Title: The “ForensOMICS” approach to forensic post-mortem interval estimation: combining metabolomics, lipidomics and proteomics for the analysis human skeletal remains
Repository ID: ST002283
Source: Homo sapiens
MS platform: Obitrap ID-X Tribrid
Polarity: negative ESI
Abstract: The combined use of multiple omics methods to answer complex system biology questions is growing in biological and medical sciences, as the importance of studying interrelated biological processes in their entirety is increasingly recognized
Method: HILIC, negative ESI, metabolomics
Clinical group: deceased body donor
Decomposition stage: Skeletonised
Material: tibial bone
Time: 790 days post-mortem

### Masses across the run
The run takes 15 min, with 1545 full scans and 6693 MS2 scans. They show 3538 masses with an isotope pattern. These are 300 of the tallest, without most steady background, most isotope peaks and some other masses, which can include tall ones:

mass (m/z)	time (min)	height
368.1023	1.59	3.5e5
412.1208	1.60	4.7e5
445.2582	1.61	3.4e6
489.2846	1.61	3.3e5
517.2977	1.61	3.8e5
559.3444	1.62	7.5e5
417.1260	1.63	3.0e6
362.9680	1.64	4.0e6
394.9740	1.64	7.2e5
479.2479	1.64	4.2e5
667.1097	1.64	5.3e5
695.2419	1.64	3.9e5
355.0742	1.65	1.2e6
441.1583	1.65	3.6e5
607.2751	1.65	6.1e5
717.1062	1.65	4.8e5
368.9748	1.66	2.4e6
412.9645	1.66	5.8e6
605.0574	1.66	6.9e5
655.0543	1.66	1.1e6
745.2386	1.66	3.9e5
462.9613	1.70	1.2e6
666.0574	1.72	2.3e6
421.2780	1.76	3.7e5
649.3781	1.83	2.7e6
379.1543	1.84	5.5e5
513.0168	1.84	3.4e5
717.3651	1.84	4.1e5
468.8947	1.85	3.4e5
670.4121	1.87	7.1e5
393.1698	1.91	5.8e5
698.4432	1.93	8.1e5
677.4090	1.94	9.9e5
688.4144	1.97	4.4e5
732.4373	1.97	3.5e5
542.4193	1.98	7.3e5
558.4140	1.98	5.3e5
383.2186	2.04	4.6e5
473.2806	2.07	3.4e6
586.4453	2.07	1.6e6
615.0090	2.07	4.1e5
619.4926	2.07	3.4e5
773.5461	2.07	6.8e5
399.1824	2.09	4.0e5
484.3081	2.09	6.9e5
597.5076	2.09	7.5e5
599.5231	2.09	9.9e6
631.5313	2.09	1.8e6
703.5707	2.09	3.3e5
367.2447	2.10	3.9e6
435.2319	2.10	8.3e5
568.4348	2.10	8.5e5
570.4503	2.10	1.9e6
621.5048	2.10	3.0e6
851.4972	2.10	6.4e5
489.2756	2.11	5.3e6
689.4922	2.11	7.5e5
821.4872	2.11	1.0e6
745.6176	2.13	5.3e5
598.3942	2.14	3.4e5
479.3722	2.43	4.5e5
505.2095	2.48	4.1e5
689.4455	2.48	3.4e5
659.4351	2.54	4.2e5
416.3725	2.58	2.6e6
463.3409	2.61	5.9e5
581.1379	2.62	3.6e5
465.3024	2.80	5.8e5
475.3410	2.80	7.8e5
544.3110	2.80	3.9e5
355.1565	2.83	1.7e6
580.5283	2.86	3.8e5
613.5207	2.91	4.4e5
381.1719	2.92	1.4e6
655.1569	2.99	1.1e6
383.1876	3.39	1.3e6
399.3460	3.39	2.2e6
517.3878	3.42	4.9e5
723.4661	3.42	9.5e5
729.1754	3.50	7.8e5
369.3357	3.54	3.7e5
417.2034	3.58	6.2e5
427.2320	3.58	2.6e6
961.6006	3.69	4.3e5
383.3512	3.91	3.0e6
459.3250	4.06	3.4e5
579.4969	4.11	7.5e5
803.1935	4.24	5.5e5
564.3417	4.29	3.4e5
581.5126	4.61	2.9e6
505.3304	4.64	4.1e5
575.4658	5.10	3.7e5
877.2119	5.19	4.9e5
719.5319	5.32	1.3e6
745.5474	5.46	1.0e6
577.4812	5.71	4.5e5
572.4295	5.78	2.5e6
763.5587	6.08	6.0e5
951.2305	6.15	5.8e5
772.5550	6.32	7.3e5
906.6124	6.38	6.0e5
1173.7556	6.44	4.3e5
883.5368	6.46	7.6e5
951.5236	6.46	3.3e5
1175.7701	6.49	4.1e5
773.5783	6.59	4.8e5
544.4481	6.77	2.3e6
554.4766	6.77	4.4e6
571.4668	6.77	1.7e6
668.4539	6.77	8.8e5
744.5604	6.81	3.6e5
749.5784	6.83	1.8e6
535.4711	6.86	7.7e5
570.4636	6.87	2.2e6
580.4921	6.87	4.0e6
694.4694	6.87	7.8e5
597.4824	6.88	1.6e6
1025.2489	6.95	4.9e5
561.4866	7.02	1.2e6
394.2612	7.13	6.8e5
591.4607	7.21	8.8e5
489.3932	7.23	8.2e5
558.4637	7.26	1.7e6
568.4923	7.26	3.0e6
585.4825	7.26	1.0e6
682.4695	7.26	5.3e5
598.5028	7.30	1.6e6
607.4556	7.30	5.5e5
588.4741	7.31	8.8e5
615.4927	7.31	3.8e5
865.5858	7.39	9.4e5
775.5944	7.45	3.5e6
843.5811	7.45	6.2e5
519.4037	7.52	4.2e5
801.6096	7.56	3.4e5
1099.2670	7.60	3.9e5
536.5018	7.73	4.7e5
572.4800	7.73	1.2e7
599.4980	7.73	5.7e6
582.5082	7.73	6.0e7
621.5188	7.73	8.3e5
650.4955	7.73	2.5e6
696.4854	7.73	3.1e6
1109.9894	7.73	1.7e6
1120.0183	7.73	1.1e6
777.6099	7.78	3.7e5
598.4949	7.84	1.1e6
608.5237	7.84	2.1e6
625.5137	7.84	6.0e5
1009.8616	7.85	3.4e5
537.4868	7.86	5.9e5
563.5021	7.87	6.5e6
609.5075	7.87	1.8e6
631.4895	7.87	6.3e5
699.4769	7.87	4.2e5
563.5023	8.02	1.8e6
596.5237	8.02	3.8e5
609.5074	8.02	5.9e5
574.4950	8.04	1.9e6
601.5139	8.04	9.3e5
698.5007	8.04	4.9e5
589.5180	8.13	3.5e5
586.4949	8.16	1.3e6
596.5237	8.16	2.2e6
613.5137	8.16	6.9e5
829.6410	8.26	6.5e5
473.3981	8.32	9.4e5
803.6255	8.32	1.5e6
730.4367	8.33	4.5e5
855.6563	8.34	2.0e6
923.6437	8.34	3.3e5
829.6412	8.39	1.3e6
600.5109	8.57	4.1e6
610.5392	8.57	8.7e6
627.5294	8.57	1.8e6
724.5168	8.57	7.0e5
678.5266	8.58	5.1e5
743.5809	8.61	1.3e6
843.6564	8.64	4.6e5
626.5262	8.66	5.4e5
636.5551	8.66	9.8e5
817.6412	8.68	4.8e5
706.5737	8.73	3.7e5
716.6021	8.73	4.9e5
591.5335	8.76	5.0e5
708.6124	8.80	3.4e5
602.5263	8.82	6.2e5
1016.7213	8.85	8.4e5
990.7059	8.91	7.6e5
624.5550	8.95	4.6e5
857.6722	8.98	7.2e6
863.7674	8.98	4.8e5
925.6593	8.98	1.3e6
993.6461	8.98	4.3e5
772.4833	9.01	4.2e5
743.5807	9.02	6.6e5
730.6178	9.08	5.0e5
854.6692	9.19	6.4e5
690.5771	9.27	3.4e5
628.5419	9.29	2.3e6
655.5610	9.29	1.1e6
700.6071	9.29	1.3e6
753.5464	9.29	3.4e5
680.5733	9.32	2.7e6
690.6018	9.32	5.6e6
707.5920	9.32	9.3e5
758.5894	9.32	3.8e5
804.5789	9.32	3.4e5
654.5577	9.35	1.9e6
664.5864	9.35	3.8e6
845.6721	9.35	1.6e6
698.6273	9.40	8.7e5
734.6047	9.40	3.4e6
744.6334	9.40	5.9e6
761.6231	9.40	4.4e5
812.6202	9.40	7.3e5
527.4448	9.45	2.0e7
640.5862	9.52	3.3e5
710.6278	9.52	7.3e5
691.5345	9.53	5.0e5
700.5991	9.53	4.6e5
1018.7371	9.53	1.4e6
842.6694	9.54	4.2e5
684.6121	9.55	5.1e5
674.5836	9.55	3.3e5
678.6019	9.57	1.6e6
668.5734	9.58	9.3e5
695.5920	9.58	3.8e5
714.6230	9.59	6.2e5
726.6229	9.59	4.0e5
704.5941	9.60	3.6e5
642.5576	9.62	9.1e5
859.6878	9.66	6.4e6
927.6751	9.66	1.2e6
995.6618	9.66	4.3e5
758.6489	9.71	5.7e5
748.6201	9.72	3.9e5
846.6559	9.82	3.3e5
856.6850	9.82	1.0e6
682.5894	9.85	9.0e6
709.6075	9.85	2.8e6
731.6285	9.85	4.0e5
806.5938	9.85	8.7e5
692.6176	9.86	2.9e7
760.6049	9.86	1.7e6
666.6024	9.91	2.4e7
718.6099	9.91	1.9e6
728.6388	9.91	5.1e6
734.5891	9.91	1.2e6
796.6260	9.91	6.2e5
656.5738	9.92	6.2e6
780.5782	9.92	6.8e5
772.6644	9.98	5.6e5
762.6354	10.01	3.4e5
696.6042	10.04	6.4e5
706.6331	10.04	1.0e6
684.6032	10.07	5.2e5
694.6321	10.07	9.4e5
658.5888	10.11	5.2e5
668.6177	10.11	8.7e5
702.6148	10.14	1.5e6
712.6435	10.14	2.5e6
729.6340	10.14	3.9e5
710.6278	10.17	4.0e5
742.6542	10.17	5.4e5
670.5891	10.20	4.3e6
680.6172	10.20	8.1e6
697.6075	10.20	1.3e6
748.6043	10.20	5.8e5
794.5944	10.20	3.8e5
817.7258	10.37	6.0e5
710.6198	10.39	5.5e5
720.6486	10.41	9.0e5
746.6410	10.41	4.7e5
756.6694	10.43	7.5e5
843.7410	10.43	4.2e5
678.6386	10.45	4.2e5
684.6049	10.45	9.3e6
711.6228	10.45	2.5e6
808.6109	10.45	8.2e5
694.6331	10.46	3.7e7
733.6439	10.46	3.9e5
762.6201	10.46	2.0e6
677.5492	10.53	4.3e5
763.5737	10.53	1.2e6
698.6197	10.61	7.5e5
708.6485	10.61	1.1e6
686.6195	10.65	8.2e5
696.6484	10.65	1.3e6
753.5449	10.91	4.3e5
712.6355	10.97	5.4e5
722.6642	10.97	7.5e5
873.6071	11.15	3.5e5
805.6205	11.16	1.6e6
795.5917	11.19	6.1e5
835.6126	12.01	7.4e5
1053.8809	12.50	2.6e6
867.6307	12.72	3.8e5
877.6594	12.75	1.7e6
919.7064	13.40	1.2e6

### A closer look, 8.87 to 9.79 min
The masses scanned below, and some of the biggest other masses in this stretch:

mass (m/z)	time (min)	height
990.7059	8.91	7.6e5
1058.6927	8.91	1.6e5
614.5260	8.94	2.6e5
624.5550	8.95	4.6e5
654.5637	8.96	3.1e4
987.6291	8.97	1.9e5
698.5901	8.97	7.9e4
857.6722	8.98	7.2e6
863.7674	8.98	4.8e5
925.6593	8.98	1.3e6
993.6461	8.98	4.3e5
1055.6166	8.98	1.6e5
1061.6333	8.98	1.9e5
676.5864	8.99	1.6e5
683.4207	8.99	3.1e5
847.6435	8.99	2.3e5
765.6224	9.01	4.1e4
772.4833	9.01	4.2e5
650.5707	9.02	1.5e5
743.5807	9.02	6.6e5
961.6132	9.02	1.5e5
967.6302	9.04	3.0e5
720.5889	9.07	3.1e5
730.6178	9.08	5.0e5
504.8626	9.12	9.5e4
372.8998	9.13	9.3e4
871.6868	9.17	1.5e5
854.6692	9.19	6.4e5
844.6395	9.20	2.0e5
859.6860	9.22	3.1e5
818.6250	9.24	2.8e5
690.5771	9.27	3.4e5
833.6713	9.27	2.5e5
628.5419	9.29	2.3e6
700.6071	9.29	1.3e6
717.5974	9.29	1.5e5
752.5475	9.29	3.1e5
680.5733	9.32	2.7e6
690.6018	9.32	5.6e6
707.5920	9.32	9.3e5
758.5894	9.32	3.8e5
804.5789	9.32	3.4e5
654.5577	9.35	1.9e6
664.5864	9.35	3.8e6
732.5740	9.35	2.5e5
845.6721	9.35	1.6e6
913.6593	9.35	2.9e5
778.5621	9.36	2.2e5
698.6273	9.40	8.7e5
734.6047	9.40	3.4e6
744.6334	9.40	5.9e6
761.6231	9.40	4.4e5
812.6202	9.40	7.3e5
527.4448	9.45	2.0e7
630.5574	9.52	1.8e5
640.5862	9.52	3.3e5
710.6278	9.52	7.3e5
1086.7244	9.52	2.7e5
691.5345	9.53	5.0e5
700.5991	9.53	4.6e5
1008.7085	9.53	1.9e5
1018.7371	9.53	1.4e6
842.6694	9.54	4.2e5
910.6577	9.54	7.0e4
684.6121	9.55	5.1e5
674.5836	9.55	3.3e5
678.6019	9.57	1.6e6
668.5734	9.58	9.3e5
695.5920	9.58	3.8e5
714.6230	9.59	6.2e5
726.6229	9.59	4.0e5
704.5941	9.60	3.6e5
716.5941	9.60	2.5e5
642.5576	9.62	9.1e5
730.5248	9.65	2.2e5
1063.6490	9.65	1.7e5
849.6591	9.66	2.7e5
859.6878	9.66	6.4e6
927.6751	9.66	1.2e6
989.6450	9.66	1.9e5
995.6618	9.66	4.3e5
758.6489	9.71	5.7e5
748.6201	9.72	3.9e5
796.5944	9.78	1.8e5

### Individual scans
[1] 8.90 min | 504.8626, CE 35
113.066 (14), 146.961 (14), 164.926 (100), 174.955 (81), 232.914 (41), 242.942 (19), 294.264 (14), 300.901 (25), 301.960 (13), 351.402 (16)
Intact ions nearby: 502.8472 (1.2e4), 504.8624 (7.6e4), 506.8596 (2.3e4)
Likely inorganic or metal-containing ion.

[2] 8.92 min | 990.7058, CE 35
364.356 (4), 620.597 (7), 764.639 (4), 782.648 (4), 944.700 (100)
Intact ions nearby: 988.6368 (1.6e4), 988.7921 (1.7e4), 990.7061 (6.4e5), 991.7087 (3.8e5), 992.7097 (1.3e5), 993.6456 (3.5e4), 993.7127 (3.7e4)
Mass differences fit CH2O2 to 944.700. Ion formula probably C53H100NO15-. A better scan would help confirm this.

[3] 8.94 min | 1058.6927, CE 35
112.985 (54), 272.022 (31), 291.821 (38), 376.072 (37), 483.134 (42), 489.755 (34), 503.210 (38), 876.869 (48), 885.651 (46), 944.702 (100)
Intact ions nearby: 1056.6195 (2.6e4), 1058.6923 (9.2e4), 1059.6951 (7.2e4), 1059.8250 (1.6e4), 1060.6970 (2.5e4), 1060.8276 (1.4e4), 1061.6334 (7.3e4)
Ion formula probably C54H101NNaO17-. This ion alone may not settle the call.

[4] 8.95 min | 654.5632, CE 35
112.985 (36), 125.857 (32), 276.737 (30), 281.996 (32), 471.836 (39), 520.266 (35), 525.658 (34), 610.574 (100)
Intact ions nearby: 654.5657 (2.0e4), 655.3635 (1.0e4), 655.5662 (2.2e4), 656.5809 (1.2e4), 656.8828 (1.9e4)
Likely inorganic or metal-containing ion.

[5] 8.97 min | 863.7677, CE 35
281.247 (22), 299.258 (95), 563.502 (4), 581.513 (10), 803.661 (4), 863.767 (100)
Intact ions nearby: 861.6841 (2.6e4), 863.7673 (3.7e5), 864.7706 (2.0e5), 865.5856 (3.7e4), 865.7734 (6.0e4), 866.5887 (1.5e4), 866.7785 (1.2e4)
Assigned ions: 581.513 C36H69O5-, 299.258 C18H35O3-, 281.247 C18H33O2-. Ion formula probably C54H103O7-.
Ranked candidates for C54H104O7 [M-H]-: CCCCCCC(O)CCCCCCCCCCC(=O)OC(CCCCCC)CCCCCCCCCCC(=O)OC(CCCCCC)CCCCCCCCCCC(=O)O: 0.26; not listed: 0.74

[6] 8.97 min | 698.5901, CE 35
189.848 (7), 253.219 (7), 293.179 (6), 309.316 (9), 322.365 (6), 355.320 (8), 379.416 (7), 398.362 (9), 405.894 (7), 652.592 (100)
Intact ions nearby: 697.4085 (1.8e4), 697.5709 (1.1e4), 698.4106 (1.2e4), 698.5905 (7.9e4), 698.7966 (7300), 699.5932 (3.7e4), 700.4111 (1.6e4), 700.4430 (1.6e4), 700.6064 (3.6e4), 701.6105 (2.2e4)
The ion is C41H80NO7-. Class: Sphingolipids. A better scan would help confirm this.

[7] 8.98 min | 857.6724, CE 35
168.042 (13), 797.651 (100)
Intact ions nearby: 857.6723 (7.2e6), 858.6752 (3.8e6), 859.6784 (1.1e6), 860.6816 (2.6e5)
Assigned product ions: 797.651 C46H90N2O6P-, 168.042 C4H11NO4P-. Lipid SM 42:2;O2 (C47H93N2O6P, [M+HCOO]-); chains and positions are not fixed.

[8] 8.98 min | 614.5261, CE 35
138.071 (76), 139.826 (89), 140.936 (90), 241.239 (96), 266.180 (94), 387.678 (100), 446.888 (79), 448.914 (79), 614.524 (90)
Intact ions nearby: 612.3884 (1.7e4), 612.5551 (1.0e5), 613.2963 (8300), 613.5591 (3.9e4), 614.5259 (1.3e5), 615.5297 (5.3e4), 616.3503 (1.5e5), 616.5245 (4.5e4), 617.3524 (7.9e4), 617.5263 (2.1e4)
Likely inorganic or metal-containing ion.

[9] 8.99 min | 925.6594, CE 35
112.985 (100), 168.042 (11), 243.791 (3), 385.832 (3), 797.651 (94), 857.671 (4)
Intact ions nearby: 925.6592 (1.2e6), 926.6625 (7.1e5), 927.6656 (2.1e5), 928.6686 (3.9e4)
Elutes with scan 7, and the two masses fit one molecule, C47H93N2O6P, as [M+HCOO]- there and [M+HCOO+HCOONa]- here. So this ion is probably C49H95N2NaO10P-.

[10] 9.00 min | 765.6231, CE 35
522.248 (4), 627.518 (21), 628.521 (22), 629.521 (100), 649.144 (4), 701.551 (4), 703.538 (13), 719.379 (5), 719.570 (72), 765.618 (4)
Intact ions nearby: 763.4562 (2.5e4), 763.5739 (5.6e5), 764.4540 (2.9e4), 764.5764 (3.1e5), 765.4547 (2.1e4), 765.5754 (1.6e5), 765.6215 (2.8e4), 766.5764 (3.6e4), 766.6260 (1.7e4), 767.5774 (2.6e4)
Ion formula probably C46H85O8-. This ion alone may not settle the call. Much of the strong signal is not assigned to this ion. The spectrum may be mixed.

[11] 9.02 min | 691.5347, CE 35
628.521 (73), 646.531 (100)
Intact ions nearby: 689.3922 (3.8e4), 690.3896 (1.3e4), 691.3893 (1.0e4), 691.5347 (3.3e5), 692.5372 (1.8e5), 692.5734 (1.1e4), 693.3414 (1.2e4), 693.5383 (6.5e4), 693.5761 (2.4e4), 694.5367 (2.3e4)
Likely inorganic or metal-containing ion. A better scan would help confirm this.

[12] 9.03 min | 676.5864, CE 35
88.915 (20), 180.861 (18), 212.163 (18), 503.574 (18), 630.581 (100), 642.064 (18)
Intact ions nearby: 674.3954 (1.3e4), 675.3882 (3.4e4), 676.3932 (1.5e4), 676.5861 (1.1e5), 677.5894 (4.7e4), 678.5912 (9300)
Mass differences fit CH2O2 to 630.581. Fragments: 630.581 C41H76NO3-, 212.163 C12H22NO2-. Ion formula probably C42H78NO5-.

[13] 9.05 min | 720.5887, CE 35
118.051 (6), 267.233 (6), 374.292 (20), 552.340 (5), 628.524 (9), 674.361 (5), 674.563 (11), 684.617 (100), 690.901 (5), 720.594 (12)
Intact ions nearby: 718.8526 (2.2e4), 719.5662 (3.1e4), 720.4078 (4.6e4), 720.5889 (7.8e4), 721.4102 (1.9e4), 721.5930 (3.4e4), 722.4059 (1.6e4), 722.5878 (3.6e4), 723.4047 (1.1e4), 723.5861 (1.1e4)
Peaks explained: 684.617 C41H82NO6-, 374.292 C20H40NO5-. Tentatively the lipid Cer 41:0;O5 (C41H83NO6, [M+Cl]-).

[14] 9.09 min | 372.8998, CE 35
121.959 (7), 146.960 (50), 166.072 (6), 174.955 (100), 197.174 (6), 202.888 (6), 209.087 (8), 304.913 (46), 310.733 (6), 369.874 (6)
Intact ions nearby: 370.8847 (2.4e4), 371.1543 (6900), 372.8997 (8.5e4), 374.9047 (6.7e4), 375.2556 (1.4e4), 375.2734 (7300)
Likely inorganic or metal-containing ion.

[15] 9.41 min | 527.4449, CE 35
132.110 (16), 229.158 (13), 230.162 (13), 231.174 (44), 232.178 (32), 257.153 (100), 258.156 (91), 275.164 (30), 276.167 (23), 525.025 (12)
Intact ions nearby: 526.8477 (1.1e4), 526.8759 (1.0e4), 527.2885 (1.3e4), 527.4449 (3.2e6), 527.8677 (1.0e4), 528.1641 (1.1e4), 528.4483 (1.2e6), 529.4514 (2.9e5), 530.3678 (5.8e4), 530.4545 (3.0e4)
Fragment formulas: 257.153 C17H21O2-, 231.174 C16H23O-. Likely formula C35H60O3 ([M-H]-, ion C35H59O3-).
Ranked candidates for C35H60O3 [M-H]-: CCCCCCCCCCCCCCCCCCOC(=O)C=Cc1cc(C(C)(C)C)c(O)c(C(C)(C)C)c1: 0.43; octadecyl 2-(3,5-ditert-butyl-2-hydroxyphenyl)prop-2-enoate, C=C(C(=O)OCCCCCCCCCCCCCCCCCC)c1cc(C(C)(C)C)cc(C(C)(C)C)c1O: 0.05; not listed: 0.52

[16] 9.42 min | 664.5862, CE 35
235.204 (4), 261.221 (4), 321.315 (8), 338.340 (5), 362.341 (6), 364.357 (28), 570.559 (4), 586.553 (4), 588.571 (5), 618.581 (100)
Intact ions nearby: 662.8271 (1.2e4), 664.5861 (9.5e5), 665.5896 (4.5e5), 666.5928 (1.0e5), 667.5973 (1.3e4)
Fragment formulas: 618.581 C40H76NO3-, 588.571 C39H74NO2-, 364.357 C24H46NO-, 362.341 C24H44NO-, 338.340 C22H44NO-, 321.315 C22H41O-. The ion is C41H78NO5-. Class: Fatty Acyls.

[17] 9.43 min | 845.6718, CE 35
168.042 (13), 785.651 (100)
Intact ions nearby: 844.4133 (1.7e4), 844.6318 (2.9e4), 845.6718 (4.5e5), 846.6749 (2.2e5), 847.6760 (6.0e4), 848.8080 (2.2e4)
Peaks explained: 785.651 C45H90N2O6P-, 168.042 C4H11NO4P-. Likely formula C46H93N2O6P ([M+HCOO]-, ion C47H94N2O8P-). Class: Sphingolipids.

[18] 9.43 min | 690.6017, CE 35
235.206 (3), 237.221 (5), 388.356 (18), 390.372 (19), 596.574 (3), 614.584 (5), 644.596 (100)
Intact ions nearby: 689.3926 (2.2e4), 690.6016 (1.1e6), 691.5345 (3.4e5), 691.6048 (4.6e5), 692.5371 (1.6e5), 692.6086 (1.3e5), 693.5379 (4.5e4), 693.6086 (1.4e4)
Assigned product ions: 644.596 C42H78NO3-, 390.372 C26H48NO-. The ion is C43H80NO5-.

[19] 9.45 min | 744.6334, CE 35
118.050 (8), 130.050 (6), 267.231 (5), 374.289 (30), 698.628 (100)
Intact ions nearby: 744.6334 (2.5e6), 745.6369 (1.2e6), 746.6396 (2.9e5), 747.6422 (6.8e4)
Fragment formulas: 698.628 C42H84NO6-, 374.289 C20H40NO5-, 130.050 C5H8NO3-, 118.050 C4H8NO3-. The ion is C43H86NO8-. Class: Sphingolipids.

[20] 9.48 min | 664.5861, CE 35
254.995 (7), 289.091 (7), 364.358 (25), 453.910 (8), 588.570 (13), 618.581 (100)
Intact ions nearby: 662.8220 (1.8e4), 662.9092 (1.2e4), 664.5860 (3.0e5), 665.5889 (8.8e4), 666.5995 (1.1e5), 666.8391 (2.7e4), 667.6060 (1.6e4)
Peaks explained: 618.581 C40H76NO3-, 364.358 C24H46NO-. The ion is C41H78NO5-.

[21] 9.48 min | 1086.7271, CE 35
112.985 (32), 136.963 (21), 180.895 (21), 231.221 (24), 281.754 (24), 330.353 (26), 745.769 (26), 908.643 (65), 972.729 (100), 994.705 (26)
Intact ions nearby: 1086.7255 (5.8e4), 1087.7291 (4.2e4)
The ion is C56H105NNaO17-. This ion alone may not settle the call.

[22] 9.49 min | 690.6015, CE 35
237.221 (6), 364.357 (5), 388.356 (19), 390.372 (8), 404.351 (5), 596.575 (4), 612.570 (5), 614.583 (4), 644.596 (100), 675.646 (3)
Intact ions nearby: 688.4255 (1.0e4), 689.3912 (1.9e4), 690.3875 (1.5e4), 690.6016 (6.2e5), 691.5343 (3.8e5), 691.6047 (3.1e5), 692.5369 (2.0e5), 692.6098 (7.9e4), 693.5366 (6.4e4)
Fragments: 644.596 C42H78NO3-, 612.570 C41H74NO2-, 390.372 C26H48NO-, 388.356 C26H46NO-, 364.357 C24H46NO-, 237.221 C16H29O-. The ion is C43H80NO5-.

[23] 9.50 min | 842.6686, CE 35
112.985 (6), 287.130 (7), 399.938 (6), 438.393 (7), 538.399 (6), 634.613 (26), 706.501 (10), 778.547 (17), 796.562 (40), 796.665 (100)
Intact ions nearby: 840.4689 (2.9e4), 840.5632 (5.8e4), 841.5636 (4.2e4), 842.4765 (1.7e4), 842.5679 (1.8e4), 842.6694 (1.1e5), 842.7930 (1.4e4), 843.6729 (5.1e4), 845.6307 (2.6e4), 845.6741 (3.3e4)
Peaks explained: 796.665 C47H90NO8-, 634.613 C41H80NO3-. The ion is C48H92NO10-.

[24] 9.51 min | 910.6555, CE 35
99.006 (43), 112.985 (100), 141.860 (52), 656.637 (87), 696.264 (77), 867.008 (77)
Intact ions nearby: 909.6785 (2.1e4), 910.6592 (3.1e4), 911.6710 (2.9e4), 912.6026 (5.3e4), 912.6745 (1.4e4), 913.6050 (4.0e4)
The ion is C49H93NNaO12-. This ion alone may not settle the call.

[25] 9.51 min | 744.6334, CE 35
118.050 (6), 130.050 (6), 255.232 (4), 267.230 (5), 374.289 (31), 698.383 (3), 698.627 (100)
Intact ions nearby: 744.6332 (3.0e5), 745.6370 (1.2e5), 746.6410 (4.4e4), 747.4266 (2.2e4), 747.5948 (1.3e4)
Peaks explained: 698.627 C42H84NO6-, 374.289 C20H40NO5-. The ion is C43H86NO8-. Class: Sphingolipids.

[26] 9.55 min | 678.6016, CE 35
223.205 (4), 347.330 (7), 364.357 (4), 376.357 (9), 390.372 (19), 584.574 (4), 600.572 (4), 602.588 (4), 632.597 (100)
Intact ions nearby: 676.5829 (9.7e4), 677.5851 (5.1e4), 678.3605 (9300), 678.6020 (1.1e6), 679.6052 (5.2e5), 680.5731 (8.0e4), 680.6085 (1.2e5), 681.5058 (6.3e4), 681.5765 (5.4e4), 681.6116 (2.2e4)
Peaks explained: 632.597 C41H78NO3-, 390.372 C26H48NO-. The ion is C42H80NO5-. Class: Sphingolipids.

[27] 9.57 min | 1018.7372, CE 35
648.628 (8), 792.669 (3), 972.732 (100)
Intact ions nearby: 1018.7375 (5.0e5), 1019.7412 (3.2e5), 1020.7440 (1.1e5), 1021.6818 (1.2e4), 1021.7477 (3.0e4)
Assigned ions: 972.732 C54H102NO13-, 648.628 C42H82NO3-. The ion is C55H104NO15-. Class: Sphingolipids.

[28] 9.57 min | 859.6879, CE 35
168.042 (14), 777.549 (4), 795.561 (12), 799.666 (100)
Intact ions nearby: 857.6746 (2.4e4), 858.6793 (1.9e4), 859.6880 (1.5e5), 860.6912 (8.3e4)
Peaks explained: 799.666 C46H92N2O6P-, 168.042 C4H11NO4P-. [M+HCOO]- of SM 42:1;O2, C47H95N2O6P (rule-based lipid annotation). Only the total of carbons and double bonds is known.

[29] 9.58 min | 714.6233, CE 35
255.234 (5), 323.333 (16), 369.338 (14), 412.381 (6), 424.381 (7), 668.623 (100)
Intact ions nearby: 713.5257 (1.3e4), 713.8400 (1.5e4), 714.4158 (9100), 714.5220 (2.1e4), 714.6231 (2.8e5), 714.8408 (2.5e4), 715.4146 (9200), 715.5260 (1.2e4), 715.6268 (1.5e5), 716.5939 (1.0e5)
Assigned product ions: 668.623 C41H82NO5-, 323.333 C22H43O-. Likely formula C41H83NO5 ([M+HCOO]-, ion C42H84NO7-). Class: Sphingolipids.

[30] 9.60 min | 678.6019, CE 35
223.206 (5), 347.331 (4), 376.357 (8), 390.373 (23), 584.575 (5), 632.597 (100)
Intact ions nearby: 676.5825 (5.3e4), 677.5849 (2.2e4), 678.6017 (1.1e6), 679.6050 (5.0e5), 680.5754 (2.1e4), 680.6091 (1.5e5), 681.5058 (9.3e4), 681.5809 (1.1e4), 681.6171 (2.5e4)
Fragment formulas: 632.597 C41H78NO3-, 584.575 C40H74NO-, 390.373 C26H48NO-, 376.357 C25H46NO-, 223.206 C15H27O-. The ion is C42H80NO5-. Class: Sphingolipids.

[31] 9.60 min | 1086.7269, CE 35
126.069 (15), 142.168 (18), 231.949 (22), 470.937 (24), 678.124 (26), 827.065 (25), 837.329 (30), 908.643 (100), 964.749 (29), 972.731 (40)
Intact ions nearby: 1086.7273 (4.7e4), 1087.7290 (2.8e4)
Elutes with scan 27, and the two masses fit one molecule, C54H103NO13, as [M+HCOO]- there and [M+HCOO+HCOONa]- here. That would make the ion C56H105NNaO17-.

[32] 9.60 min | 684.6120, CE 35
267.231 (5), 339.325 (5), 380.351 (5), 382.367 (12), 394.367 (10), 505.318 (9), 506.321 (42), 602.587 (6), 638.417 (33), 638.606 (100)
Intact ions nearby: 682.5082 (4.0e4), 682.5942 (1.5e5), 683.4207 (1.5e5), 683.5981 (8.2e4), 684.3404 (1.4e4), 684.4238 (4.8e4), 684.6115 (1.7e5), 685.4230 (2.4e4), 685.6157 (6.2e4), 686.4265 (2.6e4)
Fragment formulas: 638.606 C40H80NO4-, 394.367 C25H48NO2-, 382.367 C24H48NO2-. The ion is C41H82NO6-. Class: Sphingolipids.

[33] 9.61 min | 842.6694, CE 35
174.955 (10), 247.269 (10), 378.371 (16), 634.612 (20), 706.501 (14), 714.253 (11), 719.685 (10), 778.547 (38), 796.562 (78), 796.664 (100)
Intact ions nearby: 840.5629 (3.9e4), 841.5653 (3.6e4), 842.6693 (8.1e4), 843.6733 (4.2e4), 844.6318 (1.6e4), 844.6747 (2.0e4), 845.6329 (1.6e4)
Peaks explained: 796.664 C47H90NO8-, 634.612 C41H80NO3-, 378.371 C25H48NO-. The ion is C48H92NO10-.

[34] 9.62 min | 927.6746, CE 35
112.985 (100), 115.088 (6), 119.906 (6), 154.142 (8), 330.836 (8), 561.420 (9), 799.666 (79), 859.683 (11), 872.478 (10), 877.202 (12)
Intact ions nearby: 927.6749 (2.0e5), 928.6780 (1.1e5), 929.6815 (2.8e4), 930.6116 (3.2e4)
Elutes with scan 28, and together they fit one molecule, C47H95N2O6P, as [M+HCOO]- there and [M+HCOO+HCOONa]- here. So this ion is probably C49H97N2NaO10P-.

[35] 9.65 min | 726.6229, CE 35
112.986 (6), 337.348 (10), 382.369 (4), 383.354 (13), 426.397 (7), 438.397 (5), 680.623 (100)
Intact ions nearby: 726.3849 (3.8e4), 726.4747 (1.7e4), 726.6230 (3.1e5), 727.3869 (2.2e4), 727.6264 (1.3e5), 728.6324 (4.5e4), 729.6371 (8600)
Fragments: 680.623 C42H82NO5-, 438.397 C27H52NO3-, 426.397 C26H52NO3-, 382.369 C24H48NO2-, 337.348 C23H45O-. Likely formula C42H83NO5 ([M+HCOO]-, ion C43H84NO7-). Class: Sphingolipids.

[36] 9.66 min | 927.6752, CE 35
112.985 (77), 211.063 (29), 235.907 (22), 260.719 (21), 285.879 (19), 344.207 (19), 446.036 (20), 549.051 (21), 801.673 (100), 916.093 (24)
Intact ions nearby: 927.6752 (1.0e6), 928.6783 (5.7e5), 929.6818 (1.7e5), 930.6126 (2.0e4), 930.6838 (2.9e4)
Comes out with scan 28, and together they fit one molecule, C47H95N2O6P, as [M+HCOO]- there and [M+HCOO+HCOONa]- here. So this ion is probably C49H97N2NaO10P-.

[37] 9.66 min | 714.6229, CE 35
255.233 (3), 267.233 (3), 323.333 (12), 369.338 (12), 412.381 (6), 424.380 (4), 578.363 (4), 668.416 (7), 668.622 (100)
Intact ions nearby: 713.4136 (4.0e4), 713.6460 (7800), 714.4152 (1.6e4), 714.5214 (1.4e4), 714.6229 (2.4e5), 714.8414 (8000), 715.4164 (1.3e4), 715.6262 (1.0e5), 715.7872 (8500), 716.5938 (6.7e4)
Fragments: 668.622 C41H82NO5-, 412.381 C25H50NO3-, 323.333 C22H43O-. Likely formula C41H83NO5 ([M+HCOO]-, ion C42H84NO7-). Class: Sphingolipids.

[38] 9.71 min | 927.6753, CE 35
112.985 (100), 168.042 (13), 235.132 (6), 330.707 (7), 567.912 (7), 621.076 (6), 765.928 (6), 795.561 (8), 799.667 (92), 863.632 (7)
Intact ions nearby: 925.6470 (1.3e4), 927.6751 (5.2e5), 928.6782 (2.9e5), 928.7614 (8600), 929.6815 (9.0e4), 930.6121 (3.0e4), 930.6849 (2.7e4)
Appears at about the same time as scan 28, and the two masses fit one molecule, C47H95N2O6P, as [M+HCOO]- there and [M+HCOO+HCOONa]- here. That would make the ion C49H97N2NaO10P-.

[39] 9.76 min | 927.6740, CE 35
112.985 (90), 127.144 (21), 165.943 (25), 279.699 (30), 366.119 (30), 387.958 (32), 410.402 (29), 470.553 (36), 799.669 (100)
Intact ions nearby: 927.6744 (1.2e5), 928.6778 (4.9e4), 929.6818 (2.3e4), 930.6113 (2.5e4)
Elutes with scan 28, and together they fit one molecule, C47H95N2O6P, as [M+HCOO]- there and [M+HCOO+HCOONa]- here. So this ion is probably C49H97N2NaO10P-.

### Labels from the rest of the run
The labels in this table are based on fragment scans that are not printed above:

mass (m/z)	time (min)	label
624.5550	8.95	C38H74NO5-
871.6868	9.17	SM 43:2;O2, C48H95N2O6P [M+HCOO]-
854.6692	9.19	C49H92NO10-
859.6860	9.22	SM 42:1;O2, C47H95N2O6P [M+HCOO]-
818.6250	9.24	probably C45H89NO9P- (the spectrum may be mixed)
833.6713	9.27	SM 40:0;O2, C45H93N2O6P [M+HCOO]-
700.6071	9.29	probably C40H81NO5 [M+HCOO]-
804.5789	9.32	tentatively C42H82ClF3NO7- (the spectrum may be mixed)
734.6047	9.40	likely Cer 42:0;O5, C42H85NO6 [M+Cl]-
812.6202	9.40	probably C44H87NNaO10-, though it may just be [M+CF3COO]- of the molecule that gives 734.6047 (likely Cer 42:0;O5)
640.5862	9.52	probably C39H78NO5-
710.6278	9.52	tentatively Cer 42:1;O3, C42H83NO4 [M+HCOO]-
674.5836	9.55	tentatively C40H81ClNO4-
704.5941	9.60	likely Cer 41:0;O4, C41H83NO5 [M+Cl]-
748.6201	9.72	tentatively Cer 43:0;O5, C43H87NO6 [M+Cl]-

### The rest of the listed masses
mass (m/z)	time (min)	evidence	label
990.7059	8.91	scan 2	tentatively C53H100NO15-
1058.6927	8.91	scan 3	tentatively C54H101NNaO17-
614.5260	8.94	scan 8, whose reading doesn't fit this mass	unknown
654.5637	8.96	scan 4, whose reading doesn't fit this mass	unknown
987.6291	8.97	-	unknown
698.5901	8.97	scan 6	probably C41H80NO7-
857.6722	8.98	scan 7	SM 42:2;O2, C47H93N2O6P [M+HCOO]-
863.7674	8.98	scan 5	tentatively C54H103O7-
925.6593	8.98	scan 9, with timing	probably [M+HCOO+HCOONa]- of the molecule that gives 857.6722 (SM 42:2;O2)
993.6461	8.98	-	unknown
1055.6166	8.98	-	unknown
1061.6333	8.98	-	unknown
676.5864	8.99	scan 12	tentatively C42H78NO5-
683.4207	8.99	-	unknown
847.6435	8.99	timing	probably [M+Cl]- of the molecule that gives 857.6722 (SM 42:2;O2)
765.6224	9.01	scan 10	tentatively C46H85O8- (the spectrum may be mixed)
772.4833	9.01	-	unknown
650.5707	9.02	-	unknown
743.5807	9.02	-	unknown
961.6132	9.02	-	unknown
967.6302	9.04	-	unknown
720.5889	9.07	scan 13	tentatively Cer 41:0;O5, C41H83NO6 [M+Cl]-
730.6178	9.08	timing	probably [M+HCOO]- of the molecule that gives 720.5889 (tentatively Cer 41:0;O5)
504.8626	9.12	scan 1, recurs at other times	probably an inorganic or metal-containing ion (perhaps background, or a peak's tail)
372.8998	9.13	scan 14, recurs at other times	probably an inorganic or metal-containing ion (perhaps background, or a peak's tail)
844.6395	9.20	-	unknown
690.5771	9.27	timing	probably [M+Cl]- of the molecule that gives 700.6071 (C40H81NO5)
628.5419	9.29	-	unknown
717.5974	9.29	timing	probably [M+NO3]- of the molecule that gives 700.6071 (C40H81NO5)
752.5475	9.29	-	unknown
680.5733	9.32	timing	probably [M+Cl]- of the molecule that gives 690.6018 (C42H79NO3)
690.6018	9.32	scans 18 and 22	C43H80NO5-, which with 680.5733, 707.5920 and 758.5894 fits [M+HCOO]- of C42H79NO3
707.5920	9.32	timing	probably [M+NO3]- of the molecule that gives 690.6018 (C42H79NO3)
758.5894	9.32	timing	probably [M+HCOO+HCOONa]- of the molecule that gives 690.6018 (C42H79NO3)
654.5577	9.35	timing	probably [M+Cl]- of the molecule that gives 664.5864 (C40H77NO3)
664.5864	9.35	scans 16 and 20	C41H78NO5-, which with 654.5577 and 732.5740 fits [M+HCOO]- of C40H77NO3
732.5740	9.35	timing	probably [M+HCOO+HCOONa]- of the molecule that gives 664.5864 (C40H77NO3)
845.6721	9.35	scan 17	probably C46H93N2O6P [M+HCOO]-
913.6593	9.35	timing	probably [M+HCOO+HCOONa]- of the molecule that gives 845.6721 (C46H93N2O6P)
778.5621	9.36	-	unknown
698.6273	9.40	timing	probably [M-H]- of the molecule that gives 734.6047 (likely Cer 42:0;O5)
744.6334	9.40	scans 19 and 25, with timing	probably [M+HCOO]- of the molecule that gives 734.6047 (likely Cer 42:0;O5)
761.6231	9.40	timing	probably [M+NO3]- of the molecule that gives 734.6047 (likely Cer 42:0;O5)
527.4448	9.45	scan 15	probably C35H60O3 [M-H]-
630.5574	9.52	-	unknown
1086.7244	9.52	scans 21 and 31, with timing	probably [M+HCOO+HCOONa]- of the molecule that gives 1018.7371 (C54H103NO13)
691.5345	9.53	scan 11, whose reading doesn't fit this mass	unknown
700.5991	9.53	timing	probably [M+Cl]- of the molecule that gives 710.6278 (tentatively Cer 42:1;O3)
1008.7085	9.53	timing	probably [M+Cl]- of the molecule that gives 1018.7371 (C54H103NO13)
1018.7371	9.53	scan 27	C55H104NO15-, which with 1008.7085 and 1086.7244 fits [M+HCOO]- of C54H103NO13
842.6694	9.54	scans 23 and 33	C48H92NO10-
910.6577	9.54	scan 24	probably C49H93NNaO12-
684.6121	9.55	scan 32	C41H82NO6-
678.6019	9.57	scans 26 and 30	C42H80NO5-, which with 668.5734 and 695.5920 fits [M+HCOO]- of C41H79NO3
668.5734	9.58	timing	probably [M+Cl]- of the molecule that gives 678.6019 (C41H79NO3)
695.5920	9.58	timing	probably [M+NO3]- of the molecule that gives 678.6019 (C41H79NO3)
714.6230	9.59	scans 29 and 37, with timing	probably [M+HCOO]- of the molecule that gives 704.5941 (likely Cer 41:0;O4)
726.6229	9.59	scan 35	probably C42H83NO5 [M+HCOO]-
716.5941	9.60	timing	probably [M+Cl]- of the molecule that gives 726.6229 (C42H83NO5)
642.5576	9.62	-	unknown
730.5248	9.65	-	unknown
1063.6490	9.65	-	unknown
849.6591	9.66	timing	probably [M+Cl]- of the molecule that gives 859.6878 (SM 42:1;O2)
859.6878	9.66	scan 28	SM 42:1;O2, C47H95N2O6P [M+HCOO]-
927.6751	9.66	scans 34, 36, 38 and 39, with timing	probably [M+HCOO+HCOONa]- of the molecule that gives 859.6878 (SM 42:1;O2)
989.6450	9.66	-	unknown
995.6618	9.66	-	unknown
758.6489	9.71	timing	probably [M+HCOO]- of the molecule that gives 748.6201 (tentatively Cer 43:0;O5)
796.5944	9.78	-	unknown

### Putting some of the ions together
- At 8.98 min, 3 masses probably come from one molecule, SM 42:2;O2 (C47H93N2O6P): 857.6722 [M+HCOO]-, 847.6435 [M+Cl]- and 925.6593 [M+HCOO+HCOONa]-.
- At 9.07 min, 2 masses probably come from one molecule, tentatively Cer 41:0;O5 (C41H83NO6): 720.5889 [M+Cl]- and 730.6178 [M+HCOO]-.
- At 9.29 min, 3 masses probably come from one molecule, C40H81NO5: 700.6071 [M+HCOO]-, 690.5771 [M+Cl]- and 717.5974 [M+NO3]-.
- At 9.32 min, 4 masses probably come from one molecule, C42H79NO3: 690.6018 [M+HCOO]-, 680.5733 [M+Cl]-, 707.5920 [M+NO3]- and 758.5894 [M+HCOO+HCOONa]-.
- At 9.35 min, 2 masses probably come from one molecule, C46H93N2O6P: 845.6721 [M+HCOO]- and 913.6593 [M+HCOO+HCOONa]-.
- At 9.35 min, 3 masses probably come from one molecule, C40H77NO3: 664.5864 [M+HCOO]-, 654.5577 [M+Cl]- and 732.5740 [M+HCOO+HCOONa]-.
- At 9.40 min, 4 masses probably come from one molecule, likely Cer 42:0;O5 (C42H85NO6): 734.6047 [M+Cl]-, 698.6273 [M-H]-, 744.6334 [M+HCOO]- and 761.6231 [M+NO3]-.
- At 9.52 min, 2 masses probably come from one molecule, tentatively Cer 42:1;O3 (C42H83NO4): 710.6278 [M+HCOO]- and 700.5991 [M+Cl]-.
- At 9.53 min, 3 masses probably come from one molecule, C54H103NO13: 1018.7371 [M+HCOO]-, 1008.7085 [M+Cl]- and 1086.7244 [M+HCOO+HCOONa]-.
- At 9.57 min, 3 masses probably come from one molecule, C41H79NO3: 678.6019 [M+HCOO]-, 668.5734 [M+Cl]- and 695.5920 [M+NO3]-.
- At 9.59 min, 2 masses probably come from one molecule, C42H83NO5: 726.6229 [M+HCOO]- and 716.5941 [M+Cl]-.
- At 9.60 min, 2 masses probably come from one molecule, likely Cer 41:0;O4 (C41H83NO5): 704.5941 [M+Cl]- and 714.6230 [M+HCOO]-.
- At 9.66 min, 3 masses probably come from one molecule, SM 42:1;O2 (C47H95N2O6P): 859.6878 [M+HCOO]-, 849.6591 [M+Cl]- and 927.6751 [M+HCOO+HCOONa]-.
- At 9.72 min, 2 masses probably come from one molecule, tentatively Cer 43:0;O5 (C43H87NO6): 748.6201 [M+Cl]- and 758.6489 [M+HCOO]-.